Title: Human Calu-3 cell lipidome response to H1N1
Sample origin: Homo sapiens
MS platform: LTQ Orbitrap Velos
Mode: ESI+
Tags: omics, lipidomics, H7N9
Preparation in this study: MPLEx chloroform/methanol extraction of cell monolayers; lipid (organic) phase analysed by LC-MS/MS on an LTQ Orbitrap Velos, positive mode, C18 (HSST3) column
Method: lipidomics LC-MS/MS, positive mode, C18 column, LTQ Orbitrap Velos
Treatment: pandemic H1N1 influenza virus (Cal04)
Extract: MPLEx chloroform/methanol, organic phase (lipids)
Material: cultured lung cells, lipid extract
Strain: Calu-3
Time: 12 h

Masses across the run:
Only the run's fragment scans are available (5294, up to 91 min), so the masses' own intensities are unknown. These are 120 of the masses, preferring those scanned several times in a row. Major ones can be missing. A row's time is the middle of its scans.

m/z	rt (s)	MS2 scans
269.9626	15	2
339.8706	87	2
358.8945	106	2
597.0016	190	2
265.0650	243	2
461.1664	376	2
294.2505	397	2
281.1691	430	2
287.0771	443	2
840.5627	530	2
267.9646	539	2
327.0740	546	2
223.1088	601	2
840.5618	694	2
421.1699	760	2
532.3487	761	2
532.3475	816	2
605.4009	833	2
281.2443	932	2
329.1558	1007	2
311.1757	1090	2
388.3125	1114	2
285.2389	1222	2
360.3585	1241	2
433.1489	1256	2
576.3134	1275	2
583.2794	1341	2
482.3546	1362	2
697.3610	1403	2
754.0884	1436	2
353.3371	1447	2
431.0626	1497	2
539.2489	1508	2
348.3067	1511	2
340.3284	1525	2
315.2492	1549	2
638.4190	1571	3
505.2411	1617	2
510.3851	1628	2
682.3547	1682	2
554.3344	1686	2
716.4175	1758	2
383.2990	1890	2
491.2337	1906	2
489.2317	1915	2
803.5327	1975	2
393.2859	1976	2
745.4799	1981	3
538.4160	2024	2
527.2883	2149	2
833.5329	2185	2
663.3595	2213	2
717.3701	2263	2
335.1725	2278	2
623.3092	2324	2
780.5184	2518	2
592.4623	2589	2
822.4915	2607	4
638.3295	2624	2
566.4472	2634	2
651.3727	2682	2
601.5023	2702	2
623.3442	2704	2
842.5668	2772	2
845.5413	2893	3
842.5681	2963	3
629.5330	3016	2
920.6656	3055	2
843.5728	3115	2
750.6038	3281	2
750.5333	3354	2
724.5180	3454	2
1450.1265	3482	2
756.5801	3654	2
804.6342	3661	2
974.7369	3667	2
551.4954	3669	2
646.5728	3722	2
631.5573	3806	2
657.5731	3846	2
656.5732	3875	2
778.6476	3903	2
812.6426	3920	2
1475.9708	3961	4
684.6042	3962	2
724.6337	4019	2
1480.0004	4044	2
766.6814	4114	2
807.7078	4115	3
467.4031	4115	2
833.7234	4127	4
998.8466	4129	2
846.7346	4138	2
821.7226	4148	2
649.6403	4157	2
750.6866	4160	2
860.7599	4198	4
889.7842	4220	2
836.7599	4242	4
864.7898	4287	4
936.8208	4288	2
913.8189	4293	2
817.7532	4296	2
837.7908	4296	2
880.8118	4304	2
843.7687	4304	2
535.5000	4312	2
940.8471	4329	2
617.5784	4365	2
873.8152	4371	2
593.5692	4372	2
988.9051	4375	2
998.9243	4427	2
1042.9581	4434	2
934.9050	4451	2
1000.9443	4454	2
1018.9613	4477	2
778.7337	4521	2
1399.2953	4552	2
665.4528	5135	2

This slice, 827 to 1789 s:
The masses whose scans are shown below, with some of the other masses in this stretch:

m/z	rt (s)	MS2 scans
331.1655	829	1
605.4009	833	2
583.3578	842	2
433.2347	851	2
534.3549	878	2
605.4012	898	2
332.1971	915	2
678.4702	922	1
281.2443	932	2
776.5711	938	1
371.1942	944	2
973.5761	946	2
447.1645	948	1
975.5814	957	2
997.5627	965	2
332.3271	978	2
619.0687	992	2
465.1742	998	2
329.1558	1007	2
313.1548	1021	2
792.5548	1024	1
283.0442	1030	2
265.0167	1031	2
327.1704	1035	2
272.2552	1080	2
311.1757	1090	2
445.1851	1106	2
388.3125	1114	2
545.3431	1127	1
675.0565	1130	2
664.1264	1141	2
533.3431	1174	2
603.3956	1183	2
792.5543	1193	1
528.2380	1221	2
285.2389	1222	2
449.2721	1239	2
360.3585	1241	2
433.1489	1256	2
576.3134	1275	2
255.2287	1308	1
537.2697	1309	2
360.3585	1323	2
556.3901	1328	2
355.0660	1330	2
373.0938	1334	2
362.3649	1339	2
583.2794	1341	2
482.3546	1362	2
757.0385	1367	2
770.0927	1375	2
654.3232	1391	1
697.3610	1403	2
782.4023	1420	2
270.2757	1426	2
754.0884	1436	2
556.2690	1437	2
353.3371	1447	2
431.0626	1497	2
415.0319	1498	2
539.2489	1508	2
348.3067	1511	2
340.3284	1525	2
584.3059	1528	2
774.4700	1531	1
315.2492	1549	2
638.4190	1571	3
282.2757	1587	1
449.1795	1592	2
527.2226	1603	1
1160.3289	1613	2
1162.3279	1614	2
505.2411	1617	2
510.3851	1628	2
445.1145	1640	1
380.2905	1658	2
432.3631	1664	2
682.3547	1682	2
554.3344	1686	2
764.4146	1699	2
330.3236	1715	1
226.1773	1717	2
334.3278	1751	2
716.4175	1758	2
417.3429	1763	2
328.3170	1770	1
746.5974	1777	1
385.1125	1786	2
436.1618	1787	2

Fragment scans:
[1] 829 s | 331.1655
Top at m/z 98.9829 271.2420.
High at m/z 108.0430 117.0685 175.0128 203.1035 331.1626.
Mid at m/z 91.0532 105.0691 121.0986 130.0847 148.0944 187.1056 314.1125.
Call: Ion formula probably C18H23N2O4+. The call may need more than this one scan.

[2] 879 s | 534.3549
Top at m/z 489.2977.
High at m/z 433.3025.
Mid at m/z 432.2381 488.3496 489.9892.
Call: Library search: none. Formula: undetermined. Mass differences fit C2H7N to 489.2977, CH2O2 to 488.3496.

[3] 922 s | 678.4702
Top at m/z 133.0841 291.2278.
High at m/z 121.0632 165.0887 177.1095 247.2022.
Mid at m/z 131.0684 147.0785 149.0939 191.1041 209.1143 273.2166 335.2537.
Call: Ion formula probably C35H69NO9P+. The call may need more than this one scan. Much of the strong signal is not assigned to this ion.

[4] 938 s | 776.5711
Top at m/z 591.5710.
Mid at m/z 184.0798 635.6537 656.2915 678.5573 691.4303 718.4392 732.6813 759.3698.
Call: Ion formula probably C38H82NO14+. This scan alone may not settle the call.

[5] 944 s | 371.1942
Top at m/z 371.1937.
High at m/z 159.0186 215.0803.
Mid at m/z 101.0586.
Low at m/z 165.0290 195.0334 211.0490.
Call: Reads as metal adduct ion. Confidence 0.51.

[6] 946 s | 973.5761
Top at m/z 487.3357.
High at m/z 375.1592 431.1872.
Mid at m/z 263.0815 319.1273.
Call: Ion formula probably C54H82N2NaO12+. Confidence 0.61.
Assigned peaks:
m/z 263.0815 C16H11N2O2+

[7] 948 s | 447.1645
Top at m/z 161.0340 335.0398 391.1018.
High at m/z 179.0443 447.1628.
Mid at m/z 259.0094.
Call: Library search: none. Tentative formulas, best first: C22H24N4NaO5+ 0.11. Mass differences fit C4H8 to 391.1018.

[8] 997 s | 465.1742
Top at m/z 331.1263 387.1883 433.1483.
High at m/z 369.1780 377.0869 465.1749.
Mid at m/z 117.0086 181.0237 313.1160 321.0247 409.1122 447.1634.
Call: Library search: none. Tentative formulas, best first: C17H30N4O9P+ 0.12. Mass differences fit CH4O to 433.1483, C4H8 to 409.1122.

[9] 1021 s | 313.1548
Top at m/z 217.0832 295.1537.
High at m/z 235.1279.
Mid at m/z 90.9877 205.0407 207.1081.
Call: Ion formula probably C18H21N2O3+. Much of the strong signal is not assigned to this ion.

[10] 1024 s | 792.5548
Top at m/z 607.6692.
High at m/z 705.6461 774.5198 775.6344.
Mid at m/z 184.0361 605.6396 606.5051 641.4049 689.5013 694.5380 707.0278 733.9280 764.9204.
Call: Ion formula probably C45H79NO8P+. Much of the strong signal is not assigned to this ion.

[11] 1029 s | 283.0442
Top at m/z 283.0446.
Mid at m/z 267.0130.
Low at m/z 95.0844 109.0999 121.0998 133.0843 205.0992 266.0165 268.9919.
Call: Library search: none. Tentative formulas, best first: C12H16BrN2O+ 0.31; C8H12KN4O5+ 0.23; C11H8N4NaO4+ 0.09. Mass differences fit NH3 to 266.0165.

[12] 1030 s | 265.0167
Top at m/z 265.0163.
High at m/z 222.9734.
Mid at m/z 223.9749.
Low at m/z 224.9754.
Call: Reads as inorganic or metal-containing ion. Confidence 0.80.

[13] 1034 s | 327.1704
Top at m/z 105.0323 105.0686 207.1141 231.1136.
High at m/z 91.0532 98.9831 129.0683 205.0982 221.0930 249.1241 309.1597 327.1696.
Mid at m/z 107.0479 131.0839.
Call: Ion formula probably C19H23N2O3+. This scan alone may not settle the call.

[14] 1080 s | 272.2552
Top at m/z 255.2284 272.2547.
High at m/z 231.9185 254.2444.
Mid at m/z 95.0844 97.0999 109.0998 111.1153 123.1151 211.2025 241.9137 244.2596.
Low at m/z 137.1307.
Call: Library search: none. Formula: undetermined. Mass differences fit NH3 to 255.2284, H2O to 254.2444.

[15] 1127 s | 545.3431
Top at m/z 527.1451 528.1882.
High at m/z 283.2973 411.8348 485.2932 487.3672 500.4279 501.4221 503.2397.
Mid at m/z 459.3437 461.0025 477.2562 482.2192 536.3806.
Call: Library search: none. Formula: undetermined. Mass differences fit C3H2O3 to 459.3437.

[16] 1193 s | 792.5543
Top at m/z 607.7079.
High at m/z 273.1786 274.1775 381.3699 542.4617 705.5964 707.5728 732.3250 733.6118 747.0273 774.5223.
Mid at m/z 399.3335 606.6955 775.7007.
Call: Ion formula probably C45H79NO8P+.

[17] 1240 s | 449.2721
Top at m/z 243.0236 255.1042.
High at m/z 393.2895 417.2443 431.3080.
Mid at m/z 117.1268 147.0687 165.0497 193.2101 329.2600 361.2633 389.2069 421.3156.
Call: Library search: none. Formula: undetermined. Mass differences fit CH4O to 417.2443. By mass alone: 117.1268 C7H17O+.

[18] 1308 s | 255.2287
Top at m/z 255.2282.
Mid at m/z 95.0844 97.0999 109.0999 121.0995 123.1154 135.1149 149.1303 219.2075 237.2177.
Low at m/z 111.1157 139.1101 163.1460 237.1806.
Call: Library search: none. Formula: undetermined. Mass differences fit H2O to 237.2177, 2 H2O to 219.2075.

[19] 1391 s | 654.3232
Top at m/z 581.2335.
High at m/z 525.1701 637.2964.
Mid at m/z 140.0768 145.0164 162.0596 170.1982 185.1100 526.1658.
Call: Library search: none. Formula: undetermined. Mass differences fit NH3 to 637.2964.

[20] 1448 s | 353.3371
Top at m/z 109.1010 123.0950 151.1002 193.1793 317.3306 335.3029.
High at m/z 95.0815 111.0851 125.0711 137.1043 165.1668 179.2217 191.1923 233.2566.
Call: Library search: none. Formula: undetermined. By mass alone: 125.0711 C6H9N2O+, 109.1010 C8H13+.

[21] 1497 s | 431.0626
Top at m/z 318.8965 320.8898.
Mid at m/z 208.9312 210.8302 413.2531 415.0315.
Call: Reads as inorganic or metal-containing ion. This scan alone may not settle the call. Confidence 0.78.

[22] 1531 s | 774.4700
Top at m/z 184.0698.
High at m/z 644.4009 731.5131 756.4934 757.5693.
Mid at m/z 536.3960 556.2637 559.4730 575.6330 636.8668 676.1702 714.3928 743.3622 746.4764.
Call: Ion formula probably C43H69NO9P+.

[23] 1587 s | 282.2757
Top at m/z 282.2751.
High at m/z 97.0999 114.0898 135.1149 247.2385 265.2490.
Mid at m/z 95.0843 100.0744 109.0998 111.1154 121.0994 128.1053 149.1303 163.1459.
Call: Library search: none. Formula: undetermined. Mass differences fit NH3 to 265.2490, H2O + NH3 to 247.2385.

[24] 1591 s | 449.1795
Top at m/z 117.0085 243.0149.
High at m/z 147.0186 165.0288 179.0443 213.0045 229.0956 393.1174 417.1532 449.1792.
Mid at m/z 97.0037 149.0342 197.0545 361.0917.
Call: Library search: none. Formula: undetermined. Mass differences fit CH4O to 417.1532, C4H8 to 393.1174.

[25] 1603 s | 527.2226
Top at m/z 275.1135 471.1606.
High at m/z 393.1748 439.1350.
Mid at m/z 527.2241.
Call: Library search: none. Tentative formulas, best first: C24H35N2O11+ 0.16. Mass differences fit C4H8 to 471.1606.

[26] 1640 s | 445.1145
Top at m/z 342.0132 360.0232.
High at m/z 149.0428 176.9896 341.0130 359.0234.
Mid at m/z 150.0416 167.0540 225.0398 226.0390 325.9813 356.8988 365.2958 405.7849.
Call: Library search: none. Tentative formulas, best first: C23H17N4O6+ 0.12.

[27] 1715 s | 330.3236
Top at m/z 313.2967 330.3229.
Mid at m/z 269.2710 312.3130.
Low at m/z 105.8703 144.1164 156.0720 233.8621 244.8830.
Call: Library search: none. Formula: undetermined. Mass differences fit NH3 to 313.2967, H2O to 312.3130.

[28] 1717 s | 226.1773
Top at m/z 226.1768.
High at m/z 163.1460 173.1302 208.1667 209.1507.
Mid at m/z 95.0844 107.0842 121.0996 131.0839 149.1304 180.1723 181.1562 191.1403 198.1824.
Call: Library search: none. Tentative formulas, best first: C11H25NNaO2+ 0.09. Mass differences fit NH3 to 209.1507, H2O to 208.1667, H2O + NH3 to 191.1403, CH2O2 to 180.1723.

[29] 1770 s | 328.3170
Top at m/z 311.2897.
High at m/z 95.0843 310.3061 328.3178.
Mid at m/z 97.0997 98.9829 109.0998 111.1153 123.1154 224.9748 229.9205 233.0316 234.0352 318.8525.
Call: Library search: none. Formula: undetermined. Mass differences fit NH3 to 311.2897, H2O to 310.3061.

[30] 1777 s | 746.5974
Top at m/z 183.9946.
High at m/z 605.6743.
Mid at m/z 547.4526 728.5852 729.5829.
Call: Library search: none. Tentative formulas, best first: C49H81NO2P+ 0.09.

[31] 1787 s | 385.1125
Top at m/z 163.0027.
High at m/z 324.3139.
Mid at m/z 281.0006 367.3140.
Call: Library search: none. Tentative formulas, best first: C17H21O10+ 0.57. The first would be C17H20O10 as [M+H]+.

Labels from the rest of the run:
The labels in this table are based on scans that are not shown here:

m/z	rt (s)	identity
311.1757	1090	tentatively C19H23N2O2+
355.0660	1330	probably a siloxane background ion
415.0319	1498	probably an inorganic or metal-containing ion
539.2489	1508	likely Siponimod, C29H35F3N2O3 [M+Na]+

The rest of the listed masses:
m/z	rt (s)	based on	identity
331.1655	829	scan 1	tentatively C18H23N2O4+
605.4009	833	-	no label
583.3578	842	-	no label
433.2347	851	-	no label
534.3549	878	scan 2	no label
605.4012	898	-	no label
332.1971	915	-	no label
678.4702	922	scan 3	tentatively C35H69NO9P+ (the spectrum may be mixed)
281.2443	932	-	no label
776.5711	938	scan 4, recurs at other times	tentatively C38H82NO14+ (perhaps background, or a peak's tail)
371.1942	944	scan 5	probably a metal adduct ion
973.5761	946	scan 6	tentatively C54H82N2NaO12+
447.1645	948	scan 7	no label
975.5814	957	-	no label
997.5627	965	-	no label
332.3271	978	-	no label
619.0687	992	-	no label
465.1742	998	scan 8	no label
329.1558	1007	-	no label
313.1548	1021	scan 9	tentatively C18H21N2O3+ (the spectrum may be mixed)
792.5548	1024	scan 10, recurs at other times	tentatively C45H79NO8P+ (the spectrum may be mixed) (perhaps background, or a peak's tail)
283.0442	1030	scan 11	no label
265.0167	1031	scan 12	probably an inorganic or metal-containing ion
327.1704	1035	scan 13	tentatively C19H23N2O3+
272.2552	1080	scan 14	no label
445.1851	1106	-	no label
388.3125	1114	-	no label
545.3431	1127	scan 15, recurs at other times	no label (perhaps background, or a peak's tail)
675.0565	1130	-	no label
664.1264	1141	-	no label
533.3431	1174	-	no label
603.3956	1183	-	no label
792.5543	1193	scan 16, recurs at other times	tentatively C45H79NO8P+ (perhaps background, or a peak's tail)
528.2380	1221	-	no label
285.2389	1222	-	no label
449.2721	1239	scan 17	no label
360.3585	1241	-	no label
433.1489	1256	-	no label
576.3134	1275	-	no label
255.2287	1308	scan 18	no label
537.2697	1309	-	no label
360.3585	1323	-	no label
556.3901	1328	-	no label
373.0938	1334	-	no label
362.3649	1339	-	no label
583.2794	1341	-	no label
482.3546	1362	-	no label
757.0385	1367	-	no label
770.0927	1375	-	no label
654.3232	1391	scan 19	no label
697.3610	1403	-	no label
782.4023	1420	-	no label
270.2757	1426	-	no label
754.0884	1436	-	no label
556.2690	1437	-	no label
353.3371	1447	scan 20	no label
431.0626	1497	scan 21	probably an inorganic or metal-containing ion
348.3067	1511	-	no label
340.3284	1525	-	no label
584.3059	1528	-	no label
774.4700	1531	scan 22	tentatively C43H69NO9P+
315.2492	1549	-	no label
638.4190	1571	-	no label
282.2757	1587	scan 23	no label
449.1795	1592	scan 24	no label
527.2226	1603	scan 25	no label
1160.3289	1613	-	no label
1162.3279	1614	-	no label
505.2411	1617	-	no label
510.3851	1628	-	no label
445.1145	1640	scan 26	no label
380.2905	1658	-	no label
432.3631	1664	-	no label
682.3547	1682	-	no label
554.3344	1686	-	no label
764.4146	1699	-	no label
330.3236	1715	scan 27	no label
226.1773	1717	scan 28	no label
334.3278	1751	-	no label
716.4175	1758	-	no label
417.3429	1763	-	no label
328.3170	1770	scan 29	no label
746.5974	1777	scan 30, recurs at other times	no label (perhaps background, or a peak's tail)
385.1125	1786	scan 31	no label
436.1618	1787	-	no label